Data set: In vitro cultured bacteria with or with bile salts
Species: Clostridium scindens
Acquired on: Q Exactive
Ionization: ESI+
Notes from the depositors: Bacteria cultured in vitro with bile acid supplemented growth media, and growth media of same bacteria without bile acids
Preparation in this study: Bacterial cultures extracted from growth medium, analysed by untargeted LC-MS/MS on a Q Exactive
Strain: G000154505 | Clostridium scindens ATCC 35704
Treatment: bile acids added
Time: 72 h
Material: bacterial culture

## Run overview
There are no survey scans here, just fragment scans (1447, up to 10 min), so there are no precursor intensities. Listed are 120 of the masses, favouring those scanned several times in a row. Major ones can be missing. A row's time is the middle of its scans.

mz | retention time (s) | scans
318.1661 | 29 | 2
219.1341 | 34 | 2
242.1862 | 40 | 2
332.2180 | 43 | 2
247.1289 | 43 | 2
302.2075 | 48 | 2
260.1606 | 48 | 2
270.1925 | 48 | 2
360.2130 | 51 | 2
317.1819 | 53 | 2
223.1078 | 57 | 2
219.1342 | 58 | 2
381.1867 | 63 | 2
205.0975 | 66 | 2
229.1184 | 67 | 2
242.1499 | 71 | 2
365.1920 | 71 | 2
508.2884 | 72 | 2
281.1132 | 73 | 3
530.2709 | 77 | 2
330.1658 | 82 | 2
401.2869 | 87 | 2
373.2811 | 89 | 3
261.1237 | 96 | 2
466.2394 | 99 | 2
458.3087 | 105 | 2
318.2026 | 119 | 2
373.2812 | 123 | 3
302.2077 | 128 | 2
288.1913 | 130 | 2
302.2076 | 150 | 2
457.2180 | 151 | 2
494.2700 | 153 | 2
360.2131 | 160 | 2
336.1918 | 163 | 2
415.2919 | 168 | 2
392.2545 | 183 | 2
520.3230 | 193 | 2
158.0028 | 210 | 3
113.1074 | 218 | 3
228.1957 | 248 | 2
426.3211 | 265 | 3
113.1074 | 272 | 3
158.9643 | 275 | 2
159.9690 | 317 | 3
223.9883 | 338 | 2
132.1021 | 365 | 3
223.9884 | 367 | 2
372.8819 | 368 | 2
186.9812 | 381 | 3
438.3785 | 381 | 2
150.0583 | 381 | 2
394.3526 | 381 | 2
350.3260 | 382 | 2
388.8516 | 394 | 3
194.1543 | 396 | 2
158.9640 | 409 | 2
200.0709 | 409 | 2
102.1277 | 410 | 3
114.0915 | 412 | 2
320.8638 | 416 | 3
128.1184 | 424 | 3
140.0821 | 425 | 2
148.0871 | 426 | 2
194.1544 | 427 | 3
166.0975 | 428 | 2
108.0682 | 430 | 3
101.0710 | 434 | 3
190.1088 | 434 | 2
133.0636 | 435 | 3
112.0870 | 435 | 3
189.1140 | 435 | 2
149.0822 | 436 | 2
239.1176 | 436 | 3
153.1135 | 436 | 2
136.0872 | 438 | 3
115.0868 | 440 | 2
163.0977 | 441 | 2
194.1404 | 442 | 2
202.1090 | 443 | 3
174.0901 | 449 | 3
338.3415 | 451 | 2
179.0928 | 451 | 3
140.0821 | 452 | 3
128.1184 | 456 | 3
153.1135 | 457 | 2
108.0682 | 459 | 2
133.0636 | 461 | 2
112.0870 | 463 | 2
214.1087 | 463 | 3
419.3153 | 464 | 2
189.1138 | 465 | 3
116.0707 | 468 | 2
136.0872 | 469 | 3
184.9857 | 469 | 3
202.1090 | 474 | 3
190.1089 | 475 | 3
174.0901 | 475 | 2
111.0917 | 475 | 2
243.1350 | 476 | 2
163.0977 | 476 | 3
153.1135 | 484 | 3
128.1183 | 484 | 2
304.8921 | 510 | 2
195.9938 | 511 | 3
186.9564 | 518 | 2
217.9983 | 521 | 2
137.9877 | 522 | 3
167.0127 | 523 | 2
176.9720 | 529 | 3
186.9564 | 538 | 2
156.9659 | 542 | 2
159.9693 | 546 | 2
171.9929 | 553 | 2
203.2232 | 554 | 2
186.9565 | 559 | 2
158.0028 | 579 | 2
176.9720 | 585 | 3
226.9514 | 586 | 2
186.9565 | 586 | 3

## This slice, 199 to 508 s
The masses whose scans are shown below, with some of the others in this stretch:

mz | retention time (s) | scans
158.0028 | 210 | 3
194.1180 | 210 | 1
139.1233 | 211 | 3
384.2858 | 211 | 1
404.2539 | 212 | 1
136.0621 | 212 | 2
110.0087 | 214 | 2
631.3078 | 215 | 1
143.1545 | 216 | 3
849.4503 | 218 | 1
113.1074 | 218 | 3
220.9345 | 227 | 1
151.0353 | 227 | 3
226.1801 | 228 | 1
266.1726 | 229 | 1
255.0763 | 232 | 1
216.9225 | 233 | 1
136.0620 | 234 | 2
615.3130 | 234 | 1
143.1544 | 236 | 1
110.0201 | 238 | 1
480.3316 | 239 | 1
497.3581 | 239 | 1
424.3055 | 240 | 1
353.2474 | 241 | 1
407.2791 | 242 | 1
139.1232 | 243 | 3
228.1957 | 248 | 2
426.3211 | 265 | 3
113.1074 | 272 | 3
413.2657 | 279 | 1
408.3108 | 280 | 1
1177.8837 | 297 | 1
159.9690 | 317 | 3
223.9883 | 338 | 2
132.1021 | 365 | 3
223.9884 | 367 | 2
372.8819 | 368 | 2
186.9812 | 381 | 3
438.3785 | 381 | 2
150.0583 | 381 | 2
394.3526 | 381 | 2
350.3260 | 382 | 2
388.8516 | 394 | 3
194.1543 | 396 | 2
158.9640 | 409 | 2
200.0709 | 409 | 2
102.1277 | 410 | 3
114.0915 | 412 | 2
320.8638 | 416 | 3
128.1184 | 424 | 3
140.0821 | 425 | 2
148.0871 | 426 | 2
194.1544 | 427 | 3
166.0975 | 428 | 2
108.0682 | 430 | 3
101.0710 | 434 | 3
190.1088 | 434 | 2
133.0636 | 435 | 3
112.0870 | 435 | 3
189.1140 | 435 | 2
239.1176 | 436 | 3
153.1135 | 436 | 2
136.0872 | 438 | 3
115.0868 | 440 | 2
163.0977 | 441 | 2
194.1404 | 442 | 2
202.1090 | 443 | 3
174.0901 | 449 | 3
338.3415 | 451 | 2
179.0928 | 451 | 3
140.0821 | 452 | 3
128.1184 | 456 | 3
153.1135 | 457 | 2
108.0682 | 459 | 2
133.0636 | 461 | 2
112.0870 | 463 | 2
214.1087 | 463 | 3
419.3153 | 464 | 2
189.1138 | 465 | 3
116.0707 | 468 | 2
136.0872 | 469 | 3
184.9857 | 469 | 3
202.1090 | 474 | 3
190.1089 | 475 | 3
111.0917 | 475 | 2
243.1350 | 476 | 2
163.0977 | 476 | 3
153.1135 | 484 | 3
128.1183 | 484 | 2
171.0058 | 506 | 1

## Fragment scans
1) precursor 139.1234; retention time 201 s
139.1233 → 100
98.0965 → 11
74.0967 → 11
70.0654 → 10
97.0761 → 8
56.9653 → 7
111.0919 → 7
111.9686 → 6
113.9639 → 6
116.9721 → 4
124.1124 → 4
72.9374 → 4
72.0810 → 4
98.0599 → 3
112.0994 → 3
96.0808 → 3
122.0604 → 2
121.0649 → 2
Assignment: Tentative composition C8H15N2+. This scan alone may not settle the call. Estimated probability 0.71.
Peaks: m/z 70.0654 C4H8N+ (C4H7N lost); m/z 72.0810 C4H10N+ (C4H5N lost); m/z 74.0967 C4H12N+ (C4H3N lost); m/z 96.0808 C6H10N+ (C2H5N lost); m/z 97.0761 C5H9N2+ (C3H6 lost); m/z 98.0965 C6H12N+ (C2H3N lost); m/z 111.0919 C6H11N2+ (C2H4 lost); m/z 139.1233 C8H15N2+ (precursor)

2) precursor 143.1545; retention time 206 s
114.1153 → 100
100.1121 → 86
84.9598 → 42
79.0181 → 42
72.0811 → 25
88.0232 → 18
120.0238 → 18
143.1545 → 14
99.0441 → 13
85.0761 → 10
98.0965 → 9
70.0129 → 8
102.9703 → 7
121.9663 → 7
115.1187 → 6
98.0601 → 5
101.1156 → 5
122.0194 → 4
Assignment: Ion C8H19N2+, likely [M+H]+ of C8H18N2; structure open. Estimated probability 0.84.
Peaks: m/z 72.0811 C4H10N+ (C4H9N lost); m/z 85.0761 C4H9N2+ (C4H10 lost); m/z 98.0965 C6H12N+ (C2H7N lost); m/z 100.1121 C6H14N+ (C2H5N lost); m/z 143.1545 C8H19N2+ (precursor)

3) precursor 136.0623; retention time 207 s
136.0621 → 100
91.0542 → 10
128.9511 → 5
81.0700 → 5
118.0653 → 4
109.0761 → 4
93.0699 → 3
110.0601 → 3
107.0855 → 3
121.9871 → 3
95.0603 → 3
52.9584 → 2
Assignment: Tentative composition C5H6N5+. This scan alone may not settle the call.

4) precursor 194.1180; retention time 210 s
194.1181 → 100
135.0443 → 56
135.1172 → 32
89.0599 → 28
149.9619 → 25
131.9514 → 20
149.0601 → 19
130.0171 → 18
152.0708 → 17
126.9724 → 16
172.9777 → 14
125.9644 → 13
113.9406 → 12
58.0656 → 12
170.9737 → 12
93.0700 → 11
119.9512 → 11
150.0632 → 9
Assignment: Tentative composition C11H16NO2+. This scan alone may not settle the call.

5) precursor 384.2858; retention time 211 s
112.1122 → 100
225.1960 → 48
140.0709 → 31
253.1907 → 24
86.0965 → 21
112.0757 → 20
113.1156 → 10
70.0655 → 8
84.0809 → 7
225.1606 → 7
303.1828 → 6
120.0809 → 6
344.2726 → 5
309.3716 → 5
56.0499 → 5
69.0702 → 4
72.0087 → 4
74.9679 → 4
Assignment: Ion C20H38N3O4+, likely [M+H]+ of C20H37N3O4; structure open. Estimated probability 0.83. Likely class: Carboxylic acids and derivatives.
Peaks: m/z 56.0499 C3H6N+; m/z 69.0702 C5H9+; m/z 70.0655 C4H8N+; m/z 72.0087 C2H2NO2+; m/z 84.0809 C5H10N+; m/z 86.0965 C5H12N+; m/z 112.0757 C6H10NO+; m/z 112.1122 C7H14N+; m/z 120.0809 C8H10N+; m/z 140.0709 C7H10NO2+; m/z 225.1606 C12H21N2O2+ (C8H17NO2 lost); m/z 225.1960 C13H25N2O+ (C7H13NO3 lost); m/z 253.1907 C14H25N2O2+ (C6H13NO2 lost)

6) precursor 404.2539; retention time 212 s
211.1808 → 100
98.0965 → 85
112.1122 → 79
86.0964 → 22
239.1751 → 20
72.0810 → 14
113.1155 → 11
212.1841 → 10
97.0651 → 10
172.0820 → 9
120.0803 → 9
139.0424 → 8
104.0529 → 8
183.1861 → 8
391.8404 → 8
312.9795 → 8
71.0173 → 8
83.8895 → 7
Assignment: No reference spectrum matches. Tentative formulas, best first: C22H34N3O4+, score 0.47. Fragments with one fitting formula: 120.0803 C8H10N+, 112.1122 C7H14N+, 98.0965 C6H12N+, 97.0651 C6H9O+, 86.0964 C5H12N+, 72.0810 C4H10N+.

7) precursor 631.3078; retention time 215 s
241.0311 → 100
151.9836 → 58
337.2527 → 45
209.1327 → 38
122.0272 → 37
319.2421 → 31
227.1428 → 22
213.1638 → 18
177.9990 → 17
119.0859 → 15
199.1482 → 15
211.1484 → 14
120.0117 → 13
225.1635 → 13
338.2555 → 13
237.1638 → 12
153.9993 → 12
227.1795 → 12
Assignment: Ion C30H51N2O8S2+, likely [M+H]+ of C30H50N2O8S2; structure open. Estimated probability 0.88. Likely class: Steroids and steroid derivatives.
Peaks: m/z 119.0859 C9H11+; m/z 120.0117 C3H6NO2S+; m/z 122.0272 C3H8NO2S+; m/z 199.1482 C15H19+; m/z 211.1484 C16H19+; m/z 213.1638 C16H21+; m/z 225.1635 C17H21+; m/z 227.1428 C16H19O+; m/z 227.1795 C17H23+
Possible structures for C30H50N2O8S2 [M+H]+ (probability): 23% CC(CCC(=O)NC(CSSCC(N)C(=O)O)C(=O)O)C1CCC2C3C(O)CC4CC(O)CCC4(C)C3CC(O)C12C (in silico); 77% other

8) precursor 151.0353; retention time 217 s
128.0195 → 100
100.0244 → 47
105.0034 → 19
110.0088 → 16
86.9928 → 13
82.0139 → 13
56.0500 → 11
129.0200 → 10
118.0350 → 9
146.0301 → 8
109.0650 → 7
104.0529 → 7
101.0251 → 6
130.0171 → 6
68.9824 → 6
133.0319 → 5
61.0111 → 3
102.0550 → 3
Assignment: Reads as magnesium adduct ion (MgC5H7N2O2+). Estimated probability 0.79.

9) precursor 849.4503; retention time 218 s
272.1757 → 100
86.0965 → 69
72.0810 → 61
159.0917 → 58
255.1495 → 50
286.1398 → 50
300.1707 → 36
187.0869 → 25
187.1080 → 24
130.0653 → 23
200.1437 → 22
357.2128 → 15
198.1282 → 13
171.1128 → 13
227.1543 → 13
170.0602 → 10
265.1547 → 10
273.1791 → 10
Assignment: Tentatively CCC(C)C(NC(=O)C(N)Cc1c[nH]c2ccccc12)C(=O)NC(CC(C)C)C(=O)NCC(=O)NC(CC(=O)O)C(=O)NC(C(=O)NC(Cc1ccccc1)C(=O)O)C(C)C or a related isomer (C43H60N8O10, [M+H]+). Estimated probability 0.52. Likely class: Polypeptides.
Peaks: m/z 72.0810 C4H10N+; m/z 86.0965 C5H12N+; m/z 130.0653 C9H8N+; m/z 159.0917 C10H11N2+; m/z 170.0602 C11H8NO+; m/z 171.1128 C8H15N2O2+; m/z 187.0869 C11H11N2O+; m/z 187.1080 C8H15N2O3+; m/z 198.1282 C14H16N+; m/z 200.1437 C14H18N+; m/z 227.1543 C15H19N2+; m/z 255.1495 C16H19N2O+; m/z 265.1547 C14H21N2O3+; m/z 272.1757 C16H22N3O+; m/z 286.1398 C12H20N3O5+; m/z 300.1707 C17H22N3O2+

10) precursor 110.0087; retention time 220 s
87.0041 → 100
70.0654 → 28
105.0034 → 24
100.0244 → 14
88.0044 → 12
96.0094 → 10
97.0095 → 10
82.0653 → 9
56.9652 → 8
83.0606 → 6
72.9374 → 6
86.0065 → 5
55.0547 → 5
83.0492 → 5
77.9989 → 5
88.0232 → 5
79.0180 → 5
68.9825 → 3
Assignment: Reads as magnesium adduct ion (MgC3H4NO2+). Estimated probability 0.94.

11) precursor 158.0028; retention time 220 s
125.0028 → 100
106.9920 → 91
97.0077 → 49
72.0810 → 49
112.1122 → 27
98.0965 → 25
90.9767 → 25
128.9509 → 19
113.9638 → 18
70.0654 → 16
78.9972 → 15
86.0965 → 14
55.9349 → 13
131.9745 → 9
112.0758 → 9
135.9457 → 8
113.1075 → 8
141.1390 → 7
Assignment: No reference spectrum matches. No confident formula.

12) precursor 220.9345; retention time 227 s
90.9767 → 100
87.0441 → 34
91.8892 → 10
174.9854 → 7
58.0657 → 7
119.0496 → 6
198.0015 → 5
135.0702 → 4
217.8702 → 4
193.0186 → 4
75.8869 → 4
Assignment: Likely inorganic or metal-containing ion. This scan alone may not settle the call. Estimated probability 0.78.

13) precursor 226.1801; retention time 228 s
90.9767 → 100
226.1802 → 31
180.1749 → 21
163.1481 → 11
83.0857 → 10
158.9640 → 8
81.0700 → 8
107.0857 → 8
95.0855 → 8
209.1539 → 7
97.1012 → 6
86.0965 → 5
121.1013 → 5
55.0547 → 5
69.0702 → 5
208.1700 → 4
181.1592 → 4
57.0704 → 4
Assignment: Tentative composition C13H24NO2+. Much of the strong signal is not assigned to this ion.

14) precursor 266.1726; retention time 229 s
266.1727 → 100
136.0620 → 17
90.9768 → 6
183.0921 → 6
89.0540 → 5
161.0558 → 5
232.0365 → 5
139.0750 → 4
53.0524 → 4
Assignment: Ion formula C13H25NNaO3+; adduct and structure open. Another ion of the same compound would help confirm this.

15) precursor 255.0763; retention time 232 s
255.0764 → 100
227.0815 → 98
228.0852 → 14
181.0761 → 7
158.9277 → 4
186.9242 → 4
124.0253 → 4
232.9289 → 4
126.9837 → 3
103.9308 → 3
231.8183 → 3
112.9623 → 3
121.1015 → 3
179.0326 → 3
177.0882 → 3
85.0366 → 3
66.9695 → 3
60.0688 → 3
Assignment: Tentative composition C14H11N2O3+. This scan alone may not settle the call. Estimated probability 0.74.
Peaks: m/z 181.0761 C12H9N2+ (C2H2O3 lost); m/z 227.0815 C13H11N2O2+ (CO lost); m/z 255.0764 C14H11N2O3+ (precursor)

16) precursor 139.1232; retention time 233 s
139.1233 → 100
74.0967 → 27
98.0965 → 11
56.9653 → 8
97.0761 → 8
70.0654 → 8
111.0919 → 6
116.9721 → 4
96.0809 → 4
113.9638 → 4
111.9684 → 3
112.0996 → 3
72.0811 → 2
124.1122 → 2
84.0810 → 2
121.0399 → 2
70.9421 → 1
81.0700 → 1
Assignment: Tentative composition C8H15N2+. The call may need more than this one scan. Estimated probability 0.73.
Peaks: m/z 70.0654 C4H8N+ (C4H7N lost); m/z 72.0811 C4H10N+ (C4H5N lost); m/z 74.0967 C4H12N+ (C4H3N lost); m/z 81.0700 C6H9+ (C2H6N2 lost); m/z 84.0810 C5H10N+ (C3H5N lost); m/z 96.0809 C6H10N+ (C2H5N lost); m/z 97.0761 C5H9N2+ (C3H6 lost); m/z 98.0965 C6H12N+ (C2H3N lost); m/z 111.0919 C6H11N2+ (C2H4 lost); m/z 139.1233 C8H15N2+ (precursor)

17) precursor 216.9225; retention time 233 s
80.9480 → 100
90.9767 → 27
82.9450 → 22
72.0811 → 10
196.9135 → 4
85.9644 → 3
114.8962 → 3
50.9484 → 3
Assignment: Reads as salt cluster ion (C2O2ClF3Na3+). Estimated probability 0.97.

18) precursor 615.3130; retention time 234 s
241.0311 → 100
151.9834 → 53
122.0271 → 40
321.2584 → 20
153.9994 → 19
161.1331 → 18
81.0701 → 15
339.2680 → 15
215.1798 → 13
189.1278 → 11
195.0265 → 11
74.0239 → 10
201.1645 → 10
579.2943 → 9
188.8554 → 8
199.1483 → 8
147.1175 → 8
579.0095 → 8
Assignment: Tentative composition C32H48NaO10+.

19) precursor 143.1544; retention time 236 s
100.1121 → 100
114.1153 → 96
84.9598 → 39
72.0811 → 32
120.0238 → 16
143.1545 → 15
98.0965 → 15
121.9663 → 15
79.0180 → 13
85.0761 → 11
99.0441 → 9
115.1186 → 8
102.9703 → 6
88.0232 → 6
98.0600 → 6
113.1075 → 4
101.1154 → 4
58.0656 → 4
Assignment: Ion C8H19N2+, likely [M+H]+ of C8H18N2; structure open. Estimated probability 0.74.
Peaks: m/z 72.0811 C4H10N+ (C4H9N lost); m/z 85.0761 C4H9N2+ (C4H10 lost); m/z 98.0965 C6H12N+ (C2H7N lost); m/z 100.1121 C6H14N+ (C2H5N lost); m/z 113.1075 C6H13N2+ (C2H6 lost); m/z 143.1545 C8H19N2+ (precursor)

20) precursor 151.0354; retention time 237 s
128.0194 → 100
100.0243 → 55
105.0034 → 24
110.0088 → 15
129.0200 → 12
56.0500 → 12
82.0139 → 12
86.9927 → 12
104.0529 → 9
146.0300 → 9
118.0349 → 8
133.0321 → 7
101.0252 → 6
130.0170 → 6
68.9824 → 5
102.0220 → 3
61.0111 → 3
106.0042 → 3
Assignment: Reads as magnesium adduct ion (MgC5H7N2O2+). Estimated probability 0.79.

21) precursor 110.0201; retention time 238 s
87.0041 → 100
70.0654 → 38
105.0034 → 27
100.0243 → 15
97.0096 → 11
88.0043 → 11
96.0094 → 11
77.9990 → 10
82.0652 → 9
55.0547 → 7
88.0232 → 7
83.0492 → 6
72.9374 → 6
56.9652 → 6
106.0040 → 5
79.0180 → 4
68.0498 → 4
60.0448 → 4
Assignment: Likely inorganic or metal-containing ion. Estimated probability 0.91.

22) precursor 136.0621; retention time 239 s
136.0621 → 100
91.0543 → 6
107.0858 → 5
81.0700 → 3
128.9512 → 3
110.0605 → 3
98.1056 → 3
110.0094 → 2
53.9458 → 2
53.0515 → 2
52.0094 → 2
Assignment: Tentative composition C5H6N5+. This scan alone may not settle the call.

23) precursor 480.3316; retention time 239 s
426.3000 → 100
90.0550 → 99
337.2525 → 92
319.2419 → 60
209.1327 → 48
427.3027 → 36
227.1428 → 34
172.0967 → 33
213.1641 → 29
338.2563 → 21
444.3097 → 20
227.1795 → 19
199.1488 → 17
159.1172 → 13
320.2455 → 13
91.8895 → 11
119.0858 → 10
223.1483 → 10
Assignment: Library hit: Ala-CA; C27H45NO6; [M+H]+; CC(NC(=O)CCC(C)C1CCC2C3C(O)CC4CC(O)CCC4(C)C3CC(O)C12C)C(=O)O.
Peaks: m/z 90.0550 C3H8NO2+; m/z 119.0858 C9H11+; m/z 159.1172 C12H15+; m/z 172.0967 C8H14NO3+; m/z 199.1488 C15H19+; m/z 209.1327 C16H17+; m/z 213.1641 C16H21+; m/z 223.1483 C17H19+; m/z 227.1428 C16H19O+; m/z 227.1795 C17H23+; m/z 319.2419 C24H31+; m/z 337.2525 C24H33O+; m/z 426.3000 C27H40NO3+ (3 H2O lost); m/z 444.3097 C27H42NO4+ (2 H2O lost)

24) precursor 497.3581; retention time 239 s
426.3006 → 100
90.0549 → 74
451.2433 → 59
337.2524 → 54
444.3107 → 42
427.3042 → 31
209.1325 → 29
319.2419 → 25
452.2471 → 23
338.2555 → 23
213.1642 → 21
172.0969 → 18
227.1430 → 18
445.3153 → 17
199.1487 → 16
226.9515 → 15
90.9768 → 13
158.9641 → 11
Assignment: Elutes with scan 23, and the two masses fit one molecule, C27H45NO6, as [M+H]+ there and [M+NH4]+ here. Likely Ala-CA, CC(NC(=O)CCC(C)C1CCC2C3C(O)CC4CC(O)CCC4(C)C3CC(O)C12C)C(=O)O or a close isomer (C27H45NO6, [M+NH4]+). Estimated probability 0.75. Likely class: Steroids and steroid derivatives.
Peaks: m/z 90.0549 C3H8NO2+; m/z 172.0969 C8H14NO3+; m/z 199.1487 C15H19+; m/z 209.1325 C16H17+; m/z 213.1642 C16H21+; m/z 227.1430 C16H19O+; m/z 319.2419 C24H31+; m/z 337.2524 C24H33O+; m/z 426.3006 C27H40NO3+; m/z 444.3107 C27H42NO4+ (2 H2O + NH3 lost)

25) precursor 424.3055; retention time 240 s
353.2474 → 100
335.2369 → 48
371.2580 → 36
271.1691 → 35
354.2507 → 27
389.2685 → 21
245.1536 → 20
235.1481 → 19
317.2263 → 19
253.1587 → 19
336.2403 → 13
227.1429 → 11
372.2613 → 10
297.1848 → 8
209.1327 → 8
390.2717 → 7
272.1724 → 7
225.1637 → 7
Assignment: Tentatively 7-Ketodeoxycholic acid, CC(CCC(=O)O)C1CCC2C3C(=O)CC4CC(O)CCC4(C)C3CC(O)C12C (C24H38O5, [M+NH4]+). Estimated probability 0.67. Likely class: Steroids and steroid derivatives.
Peaks: m/z 209.1327 C16H17+; m/z 225.1637 C17H21+; m/z 227.1429 C16H19O+; m/z 335.2369 C24H31O+; m/z 353.2474 C24H33O2+; m/z 371.2580 C24H35O3+ (2 H2O + NH3 lost); m/z 389.2685 C24H37O4+ (H2O + NH3 lost)
Possible structures for C24H38O5 [M+NH4]+ (probability): 67% 7-Ketodeoxycholic acid, CC(CCC(=O)O)C1CCC2C3C(=O)CC4CC(O)CCC4(C)C3CC(O)C12C; 33% other

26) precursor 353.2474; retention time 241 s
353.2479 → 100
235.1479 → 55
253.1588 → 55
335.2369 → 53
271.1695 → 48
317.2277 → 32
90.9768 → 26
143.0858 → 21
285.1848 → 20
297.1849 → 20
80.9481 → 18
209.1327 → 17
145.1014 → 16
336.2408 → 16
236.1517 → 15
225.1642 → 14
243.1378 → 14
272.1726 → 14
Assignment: Ion formula C24H33O2+; adduct and structure open. This scan alone may not settle the call. Estimated probability 0.97.
Peaks: m/z 143.0858 C11H11+; m/z 145.1014 C11H13+; m/z 209.1327 C16H17+ (C8H16O2 lost); m/z 225.1642 C17H21+ (C7H12O2 lost); m/z 235.1479 C18H19+ (C6H14O2 lost); m/z 243.1378 C16H19O2+ (C8H14 lost); m/z 253.1588 C18H21O+ (C6H12O lost); m/z 271.1695 C18H23O2+ (C6H10 lost); m/z 285.1848 C19H25O2+ (C5H8 lost); m/z 297.1849 C20H25O2+ (C4H8 lost); m/z 317.2277 C24H29+ (2 H2O lost); m/z 335.2369 C24H31O+ (H2O lost); m/z 353.2479 C24H33O2+ (precursor)

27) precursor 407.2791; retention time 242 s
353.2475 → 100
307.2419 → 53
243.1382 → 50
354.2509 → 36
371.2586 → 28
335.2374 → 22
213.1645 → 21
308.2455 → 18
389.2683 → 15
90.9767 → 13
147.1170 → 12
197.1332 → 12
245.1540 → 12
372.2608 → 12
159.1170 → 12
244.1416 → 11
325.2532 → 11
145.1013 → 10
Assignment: Comes out with scan 25, and together they fit one molecule, C24H38O5, as [M+NH4]+ there and [M+H]+ here. From this scan alone: C24H38O5, [M+H]+: 3-alpha-7-beta-12-keto or an isomer (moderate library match). CC(CCC(=O)O)C1CCC2C3C(O)CC4CC(O)CCC4(C)C3CC(=O)C12C. Belongs to Lipids and lipid-like molecules / Steroids and steroid derivatives.
Peaks: m/z 145.1013 C11H13+; m/z 147.1170 C11H15+; m/z 159.1170 C12H15+; m/z 197.1332 C15H17+; m/z 213.1645 C16H21+ (C8H18O5 lost); m/z 245.1540 C16H21O2+ (C8H18O3 lost); m/z 307.2419 C23H31+; m/z 325.2532 C23H33O+; m/z 335.2374 C24H31O+; m/z 353.2475 C24H33O2+ (3 H2O lost); m/z 371.2586 C24H35O3+ (2 H2O lost); m/z 389.2683 C24H37O4+ (H2O lost)

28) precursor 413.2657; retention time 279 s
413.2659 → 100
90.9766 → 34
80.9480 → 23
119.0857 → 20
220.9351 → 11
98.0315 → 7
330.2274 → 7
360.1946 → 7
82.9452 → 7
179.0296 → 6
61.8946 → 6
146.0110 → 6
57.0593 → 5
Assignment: Ion formula C24H38NaO4+; adduct and structure open. Another ion of the same compound would help confirm this.

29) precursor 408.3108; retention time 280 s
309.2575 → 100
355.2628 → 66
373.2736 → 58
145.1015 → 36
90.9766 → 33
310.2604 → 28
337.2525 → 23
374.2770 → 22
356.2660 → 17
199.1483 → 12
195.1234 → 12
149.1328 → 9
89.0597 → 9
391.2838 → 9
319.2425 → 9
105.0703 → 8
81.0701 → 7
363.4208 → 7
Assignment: Tentatively 12-Ketolithocholic acid, CC(CCC(=O)O)C1CCC2C3CCC4CC(O)CCC4(C)C3CC(=O)C12C (C24H38O4, [M+NH4]+). Estimated probability 0.55. Likely class: Steroids and steroid derivatives.
Peaks: m/z 81.0701 C6H9+; m/z 105.0703 C8H9+; m/z 145.1015 C11H13+; m/z 149.1328 C11H17+; m/z 199.1483 C15H19+; m/z 309.2575 C23H33+; m/z 319.2425 C24H31+; m/z 337.2525 C24H33O+; m/z 355.2628 C24H35O2+ (2 H2O + NH3 lost); m/z 373.2736 C24H37O3+ (H2O + NH3 lost); m/z 391.2838 C24H39O4+ (NH3 lost)
Possible structures for C24H38O4 [M+NH4]+ (probability): 55% 12-Ketolithocholic acid, CC(CCC(=O)O)C1CCC2C3CCC4CC(O)CCC4(C)C3CC(=O)C12C; 7% 7beta-Hydroxy-12-oxo-5beta-cholan-24-oic Acid, CC(CCC(=O)O)C1CCC2C3C(O)CC4CCCCC4(C)C3CC(=O)C12C; 6% 3a,7k-chenodeoxy-cholic-acid, CC(CCC(=O)O)C1CCC2C3C(=O)CC4CC(O)CCC4(C)C3CCC12C; 32% other

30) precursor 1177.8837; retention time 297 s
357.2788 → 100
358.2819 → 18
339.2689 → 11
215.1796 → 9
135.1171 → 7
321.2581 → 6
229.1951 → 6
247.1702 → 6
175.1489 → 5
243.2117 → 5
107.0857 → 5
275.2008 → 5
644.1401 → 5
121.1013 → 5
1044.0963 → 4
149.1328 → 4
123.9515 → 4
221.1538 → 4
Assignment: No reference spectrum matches. No confident formula. Fragments with one fitting formula: 135.1171 C10H15+, 107.0857 C8H11+.

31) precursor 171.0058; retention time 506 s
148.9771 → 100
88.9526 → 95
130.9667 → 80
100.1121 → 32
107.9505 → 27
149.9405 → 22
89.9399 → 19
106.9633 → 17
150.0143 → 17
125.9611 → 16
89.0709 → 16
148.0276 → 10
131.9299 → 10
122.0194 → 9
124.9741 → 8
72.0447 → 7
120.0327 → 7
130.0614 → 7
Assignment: Likely inorganic or metal-containing ion. Estimated probability 0.80.

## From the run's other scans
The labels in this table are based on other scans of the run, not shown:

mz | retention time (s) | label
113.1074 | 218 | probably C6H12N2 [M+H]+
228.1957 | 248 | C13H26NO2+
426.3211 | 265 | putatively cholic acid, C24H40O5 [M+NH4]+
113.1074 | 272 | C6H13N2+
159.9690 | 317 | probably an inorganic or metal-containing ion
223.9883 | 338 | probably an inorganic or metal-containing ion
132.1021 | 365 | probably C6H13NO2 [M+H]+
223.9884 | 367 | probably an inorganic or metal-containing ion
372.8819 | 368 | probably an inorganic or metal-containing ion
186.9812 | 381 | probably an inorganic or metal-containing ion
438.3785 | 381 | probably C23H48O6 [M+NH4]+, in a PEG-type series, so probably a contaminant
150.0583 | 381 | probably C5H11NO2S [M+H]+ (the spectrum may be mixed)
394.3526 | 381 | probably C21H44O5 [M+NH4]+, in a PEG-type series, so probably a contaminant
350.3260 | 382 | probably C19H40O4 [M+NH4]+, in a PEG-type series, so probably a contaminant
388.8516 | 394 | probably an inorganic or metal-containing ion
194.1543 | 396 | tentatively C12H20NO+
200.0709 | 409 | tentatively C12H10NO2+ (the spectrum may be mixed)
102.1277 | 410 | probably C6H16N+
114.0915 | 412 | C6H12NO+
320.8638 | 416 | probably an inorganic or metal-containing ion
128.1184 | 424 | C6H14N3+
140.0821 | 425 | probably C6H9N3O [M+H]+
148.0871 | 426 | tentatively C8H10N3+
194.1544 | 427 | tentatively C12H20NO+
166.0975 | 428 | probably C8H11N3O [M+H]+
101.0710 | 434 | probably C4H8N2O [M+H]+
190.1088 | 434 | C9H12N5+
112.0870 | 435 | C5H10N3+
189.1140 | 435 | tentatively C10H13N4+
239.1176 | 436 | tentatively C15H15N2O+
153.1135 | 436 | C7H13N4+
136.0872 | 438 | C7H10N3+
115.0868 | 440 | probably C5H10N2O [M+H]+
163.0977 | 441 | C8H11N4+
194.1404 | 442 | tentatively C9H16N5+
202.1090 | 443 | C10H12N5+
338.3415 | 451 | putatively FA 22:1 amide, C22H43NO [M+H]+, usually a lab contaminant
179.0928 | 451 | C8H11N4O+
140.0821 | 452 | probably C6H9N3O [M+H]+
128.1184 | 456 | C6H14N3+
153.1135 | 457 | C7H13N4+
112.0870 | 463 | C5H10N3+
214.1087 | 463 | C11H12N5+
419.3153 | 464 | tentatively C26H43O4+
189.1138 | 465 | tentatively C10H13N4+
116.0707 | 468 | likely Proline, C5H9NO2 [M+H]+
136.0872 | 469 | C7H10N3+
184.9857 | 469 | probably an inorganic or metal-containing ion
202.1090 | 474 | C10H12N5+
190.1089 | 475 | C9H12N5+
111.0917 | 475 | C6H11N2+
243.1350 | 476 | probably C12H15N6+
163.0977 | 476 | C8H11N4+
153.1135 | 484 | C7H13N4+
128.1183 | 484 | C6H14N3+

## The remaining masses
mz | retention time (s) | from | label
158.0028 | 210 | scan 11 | unknown
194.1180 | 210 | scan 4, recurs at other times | tentatively C11H16NO2+ (perhaps background, or a peak's tail)
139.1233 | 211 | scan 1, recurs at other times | tentatively C8H15N2+ (perhaps background, or a peak's tail)
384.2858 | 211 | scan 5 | probably C20H37N3O4 [M+H]+
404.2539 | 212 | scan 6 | unknown
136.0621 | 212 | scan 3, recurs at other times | tentatively C5H6N5+ (perhaps background, or a peak's tail)
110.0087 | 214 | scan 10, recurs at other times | probably a magnesium adduct ion (perhaps background, or a peak's tail)
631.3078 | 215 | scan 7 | probably C30H50N2O8S2 [M+H]+
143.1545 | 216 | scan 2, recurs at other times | probably C8H18N2 [M+H]+ (perhaps background, or a peak's tail)
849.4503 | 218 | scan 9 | tentatively CCC(C)C(NC(=O)C(N)Cc1c[nH]c2ccccc12)C(=O)NC(CC(C)C)C(=O)NCC(=O)NC(CC(=O)O)C(=O)NC(C(=O)NC(Cc1ccccc1)C(=O)O)C(C)C or an isomer, C43H60N8O10 [M+H]+
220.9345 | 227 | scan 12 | probably an inorganic or metal-containing ion
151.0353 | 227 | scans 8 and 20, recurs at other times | probably a magnesium adduct ion (perhaps background, or a peak's tail)
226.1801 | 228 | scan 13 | tentatively C13H24NO2+ (the spectrum may be mixed)
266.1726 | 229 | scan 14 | probably C13H25NNaO3+
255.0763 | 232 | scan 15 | tentatively C14H11N2O3+
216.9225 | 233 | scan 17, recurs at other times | probably a salt cluster ion (perhaps background, or a peak's tail)
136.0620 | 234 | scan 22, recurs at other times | tentatively C5H6N5+ (perhaps background, or a peak's tail)
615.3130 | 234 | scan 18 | tentatively C32H48NaO10+
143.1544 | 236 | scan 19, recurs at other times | probably C8H18N2 [M+H]+ (perhaps background, or a peak's tail)
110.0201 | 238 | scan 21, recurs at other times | probably an inorganic or metal-containing ion (perhaps background, or a peak's tail)
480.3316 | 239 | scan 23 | putatively Ala-CA, C27H45NO6 [M+H]+
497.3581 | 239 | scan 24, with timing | probably [M+NH4]+ of the molecule that gives 480.3316 (putatively Ala-CA)
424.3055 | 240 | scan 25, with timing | tentatively 7-Ketodeoxycholic acid, C24H38O5 [M+NH4]+, though it may just be [M+NH4]+ of the molecule that gives 407.2791 (tentatively 3-alpha-7-beta-12-keto or an isomer)
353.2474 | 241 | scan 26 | probably C24H33O2+
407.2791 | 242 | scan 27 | tentatively 3-alpha-7-beta-12-keto or an isomer, C24H38O5 [M+H]+
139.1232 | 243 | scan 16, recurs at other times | tentatively C8H15N2+ (perhaps background, or a peak's tail)
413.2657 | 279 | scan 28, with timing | probably [M+Na]+ of the molecule that gives 408.3108 (tentatively 12-Ketolithocholic acid)
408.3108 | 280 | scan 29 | tentatively 12-Ketolithocholic acid, C24H38O4 [M+NH4]+
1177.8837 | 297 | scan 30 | unknown
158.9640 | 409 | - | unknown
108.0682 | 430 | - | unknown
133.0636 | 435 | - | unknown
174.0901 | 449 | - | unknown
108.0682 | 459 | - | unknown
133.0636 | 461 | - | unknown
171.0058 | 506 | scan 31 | probably an inorganic or metal-containing ion

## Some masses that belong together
- At 239 s, 2 masses probably come from one molecule, putatively Ala-CA (C27H45NO6): 480.3316 [M+H]+ and 497.3581 [M+NH4]+.
- At 280 s, 2 masses probably come from one molecule, tentatively 12-Ketolithocholic acid (C24H38O4): 408.3108 [M+NH4]+ and 413.2657 [M+Na]+.